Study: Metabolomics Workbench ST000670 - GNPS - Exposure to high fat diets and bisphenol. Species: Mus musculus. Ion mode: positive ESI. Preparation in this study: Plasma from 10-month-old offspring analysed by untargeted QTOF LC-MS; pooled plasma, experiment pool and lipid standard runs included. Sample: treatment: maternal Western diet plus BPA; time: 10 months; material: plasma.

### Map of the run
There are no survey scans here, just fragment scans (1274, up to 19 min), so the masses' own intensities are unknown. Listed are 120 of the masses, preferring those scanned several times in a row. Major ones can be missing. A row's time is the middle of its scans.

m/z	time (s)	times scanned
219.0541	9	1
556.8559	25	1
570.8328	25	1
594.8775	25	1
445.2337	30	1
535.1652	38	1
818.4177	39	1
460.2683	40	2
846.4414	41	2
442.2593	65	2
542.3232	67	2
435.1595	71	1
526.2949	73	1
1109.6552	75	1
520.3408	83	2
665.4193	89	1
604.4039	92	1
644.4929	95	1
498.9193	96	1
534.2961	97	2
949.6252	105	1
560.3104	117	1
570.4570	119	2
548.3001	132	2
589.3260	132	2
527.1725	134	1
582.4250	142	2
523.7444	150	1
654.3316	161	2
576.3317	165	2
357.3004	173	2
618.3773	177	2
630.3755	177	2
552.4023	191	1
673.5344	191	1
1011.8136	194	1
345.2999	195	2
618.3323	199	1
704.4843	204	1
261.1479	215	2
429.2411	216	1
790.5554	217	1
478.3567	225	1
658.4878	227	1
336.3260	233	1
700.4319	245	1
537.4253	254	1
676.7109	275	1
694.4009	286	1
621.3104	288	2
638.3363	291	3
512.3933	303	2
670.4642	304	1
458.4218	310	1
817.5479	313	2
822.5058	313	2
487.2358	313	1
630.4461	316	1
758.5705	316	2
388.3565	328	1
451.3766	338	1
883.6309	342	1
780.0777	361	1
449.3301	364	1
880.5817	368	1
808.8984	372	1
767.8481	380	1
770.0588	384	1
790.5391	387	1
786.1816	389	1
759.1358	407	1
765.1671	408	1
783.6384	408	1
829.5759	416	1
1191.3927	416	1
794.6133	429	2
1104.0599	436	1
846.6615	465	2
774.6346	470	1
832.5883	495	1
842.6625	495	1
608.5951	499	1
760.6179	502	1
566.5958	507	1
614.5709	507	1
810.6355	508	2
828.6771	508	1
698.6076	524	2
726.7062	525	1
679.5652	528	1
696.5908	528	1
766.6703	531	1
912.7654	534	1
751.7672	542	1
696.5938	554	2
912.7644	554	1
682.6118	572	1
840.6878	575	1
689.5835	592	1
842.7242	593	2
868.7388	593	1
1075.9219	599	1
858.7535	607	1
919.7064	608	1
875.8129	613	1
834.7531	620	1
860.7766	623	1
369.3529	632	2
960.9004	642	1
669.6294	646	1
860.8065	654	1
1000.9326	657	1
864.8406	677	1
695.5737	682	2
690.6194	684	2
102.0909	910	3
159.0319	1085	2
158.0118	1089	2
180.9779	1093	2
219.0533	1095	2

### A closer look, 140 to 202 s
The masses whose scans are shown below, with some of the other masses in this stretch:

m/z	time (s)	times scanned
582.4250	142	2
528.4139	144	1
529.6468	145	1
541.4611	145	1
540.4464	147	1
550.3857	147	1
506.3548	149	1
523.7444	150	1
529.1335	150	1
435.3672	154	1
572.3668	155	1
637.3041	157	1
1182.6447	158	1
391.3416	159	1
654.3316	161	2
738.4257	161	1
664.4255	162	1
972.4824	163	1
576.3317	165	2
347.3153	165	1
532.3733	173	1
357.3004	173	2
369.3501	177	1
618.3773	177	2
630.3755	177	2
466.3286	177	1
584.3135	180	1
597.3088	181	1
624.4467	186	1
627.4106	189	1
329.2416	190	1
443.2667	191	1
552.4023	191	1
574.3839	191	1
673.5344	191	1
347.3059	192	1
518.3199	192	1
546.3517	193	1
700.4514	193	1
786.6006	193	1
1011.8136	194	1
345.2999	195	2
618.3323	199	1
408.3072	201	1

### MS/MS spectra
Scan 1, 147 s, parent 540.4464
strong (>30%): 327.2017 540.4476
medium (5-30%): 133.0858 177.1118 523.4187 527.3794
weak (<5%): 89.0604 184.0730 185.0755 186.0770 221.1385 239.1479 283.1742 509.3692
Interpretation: Ion C28H62NO8+, likely [M+NH4]+ of C28H58O8; structure open.
Ranked candidates for C28H58O8 [M+NH4]+: CCCCCCCCCCCCCCOCCOCCOCCOCCOCCOCCOCCO (0.21); CCCCCCCCCCCCC(C)OCCOCCOCCOCCOCCOCCOCCO (in silico) (0.05); not listed (0.74)

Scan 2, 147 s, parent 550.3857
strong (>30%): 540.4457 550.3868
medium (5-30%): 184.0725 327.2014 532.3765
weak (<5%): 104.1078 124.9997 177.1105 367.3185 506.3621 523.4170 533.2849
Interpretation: Fragment formulas: 532.3765 C28H55NO6P+, 506.3621 C26H53NO6P+, 184.0725 C5H15NO4P+, 124.9997 C2H6O4P+, 104.1078 C5H14NO+. Fragments are those of a lysophosphatidylcholine. Mass fits LPC 20:1, C28H56NO7P, as [M+H]+.

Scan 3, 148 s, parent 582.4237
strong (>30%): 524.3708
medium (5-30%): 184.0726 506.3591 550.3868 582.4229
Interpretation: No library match. No formula scored well.

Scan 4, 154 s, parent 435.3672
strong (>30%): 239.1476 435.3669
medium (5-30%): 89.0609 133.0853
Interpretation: Ion C24H51O6+, likely [M+H]+ of C24H50O6; structure open.
Ranked candidates for C24H50O6 [M+H]+: CCCCCCCCCCCCCCOCCOCCOCCOCCOCCO (0.44); CCCCCCCCCCCCC(C)OCCOCCOCCOCCOCCO (in silico) (0.05); not listed (0.51)

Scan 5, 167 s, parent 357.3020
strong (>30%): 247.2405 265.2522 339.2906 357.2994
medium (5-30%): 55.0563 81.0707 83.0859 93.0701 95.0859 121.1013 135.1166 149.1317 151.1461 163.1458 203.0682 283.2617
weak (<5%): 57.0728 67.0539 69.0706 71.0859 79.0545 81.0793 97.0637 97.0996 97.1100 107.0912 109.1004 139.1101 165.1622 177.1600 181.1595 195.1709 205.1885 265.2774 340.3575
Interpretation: Peaks explained: 339.2906 C21H39O3+, 265.2522 C18H33O+, 247.2405 C18H31+. C21H40O4, seen as [M+H]+: MG 18:1.

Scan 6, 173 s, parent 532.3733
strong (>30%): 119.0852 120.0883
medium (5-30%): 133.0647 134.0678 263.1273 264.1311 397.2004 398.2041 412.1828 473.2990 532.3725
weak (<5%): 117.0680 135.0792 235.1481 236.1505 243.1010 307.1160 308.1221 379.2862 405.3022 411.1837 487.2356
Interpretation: Ion formula probably C26H56NNaO6P+. This ion alone may not settle the call.

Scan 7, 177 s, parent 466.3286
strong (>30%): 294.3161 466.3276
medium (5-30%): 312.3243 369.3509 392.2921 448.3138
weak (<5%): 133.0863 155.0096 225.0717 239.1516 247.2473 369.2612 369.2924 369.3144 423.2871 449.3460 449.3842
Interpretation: Fragment formulas: 312.3243 C20H42NO+, 294.3161 C20H40N+. Ion C23H49NO6P+, likely [M+H]+ of C23H48NO6P; structure open.

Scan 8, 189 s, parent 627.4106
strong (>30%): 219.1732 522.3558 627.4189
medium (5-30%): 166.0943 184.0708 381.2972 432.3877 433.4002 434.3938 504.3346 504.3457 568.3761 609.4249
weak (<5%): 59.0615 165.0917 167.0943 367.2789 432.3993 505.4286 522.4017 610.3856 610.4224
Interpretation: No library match. Tentative formulas, best first: C35H55N4O6+ 0.09.

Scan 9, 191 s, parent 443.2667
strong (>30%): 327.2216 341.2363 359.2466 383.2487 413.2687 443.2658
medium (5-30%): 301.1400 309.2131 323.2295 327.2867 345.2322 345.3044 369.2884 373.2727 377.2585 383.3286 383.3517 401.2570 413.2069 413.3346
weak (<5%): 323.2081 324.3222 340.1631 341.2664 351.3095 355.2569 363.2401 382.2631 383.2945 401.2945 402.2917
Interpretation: Ion formula probably C25H41NaO3P+. May be an in-source fragment.

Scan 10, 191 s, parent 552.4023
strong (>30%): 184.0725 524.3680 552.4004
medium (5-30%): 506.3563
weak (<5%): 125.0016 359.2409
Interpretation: Peaks explained: 524.3680 C26H55NO7P+, 506.3563 C26H53NO6P+, 184.0725 C5H15NO4P+. Ion C28H59NO7P+, likely [M+H]+ of C28H58NO7P; structure open.

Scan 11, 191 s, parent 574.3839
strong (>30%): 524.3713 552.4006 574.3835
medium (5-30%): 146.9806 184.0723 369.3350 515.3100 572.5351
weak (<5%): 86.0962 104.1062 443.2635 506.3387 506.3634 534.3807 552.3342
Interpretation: Elutes with scan 10, and the two masses fit one molecule, C28H58NO7P, as [M+H]+ there and [M+Na]+ here. That would make the ion C28H58NNaO7P+.

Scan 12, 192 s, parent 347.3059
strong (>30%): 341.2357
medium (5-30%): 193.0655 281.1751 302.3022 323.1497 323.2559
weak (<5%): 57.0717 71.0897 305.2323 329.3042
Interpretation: Ion formula probably C20H41O4+. What was isolated is the M+2 isotope of that ion.

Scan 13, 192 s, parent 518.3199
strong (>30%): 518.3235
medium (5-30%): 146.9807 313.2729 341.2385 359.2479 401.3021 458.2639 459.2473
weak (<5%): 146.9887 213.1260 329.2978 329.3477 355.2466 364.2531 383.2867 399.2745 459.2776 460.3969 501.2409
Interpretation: Tentatively the lipid LPC 16:0 (C24H50NO7P, [M+Na]+). A better scan would help confirm this.

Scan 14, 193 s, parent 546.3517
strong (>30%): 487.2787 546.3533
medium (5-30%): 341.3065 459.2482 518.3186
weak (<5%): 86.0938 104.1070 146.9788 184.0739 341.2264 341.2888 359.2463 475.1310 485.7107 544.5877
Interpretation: Peaks explained: 518.3186 C24H50NNaO7P+, 487.2787 C23H45NaO7P+, 459.2482 C21H41NaO7P+. Ion C26H54NNaO7P+, likely [M+Na]+ of C26H54NO7P; structure open.

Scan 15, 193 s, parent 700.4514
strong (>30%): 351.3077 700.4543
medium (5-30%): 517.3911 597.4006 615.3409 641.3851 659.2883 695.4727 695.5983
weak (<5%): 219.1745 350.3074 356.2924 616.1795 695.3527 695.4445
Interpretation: Tentatively the lipid PS O-29:1 (C35H68NO9P, [M+Na]+). This ion alone may not settle the call.

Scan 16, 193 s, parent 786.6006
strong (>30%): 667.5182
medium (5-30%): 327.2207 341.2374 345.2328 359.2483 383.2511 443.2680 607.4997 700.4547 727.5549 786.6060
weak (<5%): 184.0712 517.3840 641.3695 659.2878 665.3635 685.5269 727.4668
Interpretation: Ion formula probably C44H85NO8P+.

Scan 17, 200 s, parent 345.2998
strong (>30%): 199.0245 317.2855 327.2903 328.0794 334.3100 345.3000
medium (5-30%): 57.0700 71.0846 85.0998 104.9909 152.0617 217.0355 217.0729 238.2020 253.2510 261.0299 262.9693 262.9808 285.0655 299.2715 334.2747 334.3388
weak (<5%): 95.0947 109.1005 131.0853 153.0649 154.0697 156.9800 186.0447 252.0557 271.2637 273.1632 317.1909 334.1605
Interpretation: Ion C20H41O4+, likely [M+H]+ of C20H40O4; structure open. Much of the strong signal is not assigned to this ion.

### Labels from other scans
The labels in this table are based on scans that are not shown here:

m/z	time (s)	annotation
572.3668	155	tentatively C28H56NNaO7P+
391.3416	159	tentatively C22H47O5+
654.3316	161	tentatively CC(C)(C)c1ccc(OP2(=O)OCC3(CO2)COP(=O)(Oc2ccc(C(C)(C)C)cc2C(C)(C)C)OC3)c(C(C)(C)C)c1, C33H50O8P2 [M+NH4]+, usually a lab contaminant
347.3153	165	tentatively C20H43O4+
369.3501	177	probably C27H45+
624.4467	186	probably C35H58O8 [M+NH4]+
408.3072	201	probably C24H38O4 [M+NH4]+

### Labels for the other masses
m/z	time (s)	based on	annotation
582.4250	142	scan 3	unassigned
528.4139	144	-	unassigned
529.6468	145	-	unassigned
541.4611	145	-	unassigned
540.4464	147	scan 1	probably C28H58O8 [M+NH4]+, in a PEG-type series, so probably a contaminant
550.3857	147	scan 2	LPC 20:1, C28H56NO7P [M+H]+
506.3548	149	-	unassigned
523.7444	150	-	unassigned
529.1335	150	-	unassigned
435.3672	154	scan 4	probably C24H50O6 [M+H]+
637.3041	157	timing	probably [M+H]+ of the molecule that gives 654.3316 (C33H50O8P2), usually a lab contaminant
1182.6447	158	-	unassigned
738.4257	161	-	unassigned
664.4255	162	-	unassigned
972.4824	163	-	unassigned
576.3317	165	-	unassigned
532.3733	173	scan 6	tentatively C26H56NNaO6P+
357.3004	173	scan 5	putatively MG 18:1, C21H40O4 [M+H]+
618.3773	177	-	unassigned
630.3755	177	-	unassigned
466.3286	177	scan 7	probably C23H48NO6P [M+H]+
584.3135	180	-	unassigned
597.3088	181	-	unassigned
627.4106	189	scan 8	unassigned
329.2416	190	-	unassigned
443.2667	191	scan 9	tentatively C25H41NaO3P+
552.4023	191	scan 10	probably C28H58NO7P [M+H]+
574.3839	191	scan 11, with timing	probably [M+Na]+ of the molecule that gives 552.4023 (C28H58NO7P)
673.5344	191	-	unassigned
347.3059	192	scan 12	perhaps an isotope peak of C20H41O4+
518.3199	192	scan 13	tentatively LPC 16:0, C24H50NO7P [M+Na]+
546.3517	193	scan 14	probably C26H54NO7P [M+Na]+
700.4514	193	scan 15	tentatively PS O-29:1, C35H68NO9P [M+Na]+
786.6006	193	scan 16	tentatively C44H85NO8P+
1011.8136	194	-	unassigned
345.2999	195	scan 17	probably C20H40O4 [M+H]+ (the spectrum may be mixed)
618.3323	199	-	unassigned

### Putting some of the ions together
- At 161 s, 2 masses probably come from one molecule, tentatively CC(C)(C)c1ccc(OP2(=O)OCC3(CO2)COP(=O)(Oc2ccc(C(C)(C)C)cc2C(C)(C)C)OC3)c(C(C)(C)C)c1 (C33H50O8P2), usually a lab contaminant: 654.3316 [M+NH4]+ and 637.3041 [M+H]+.
- At 191 s, 2 masses probably come from one molecule, C28H58NO7P: 552.4023 [M+H]+ and 574.3839 [M+Na]+.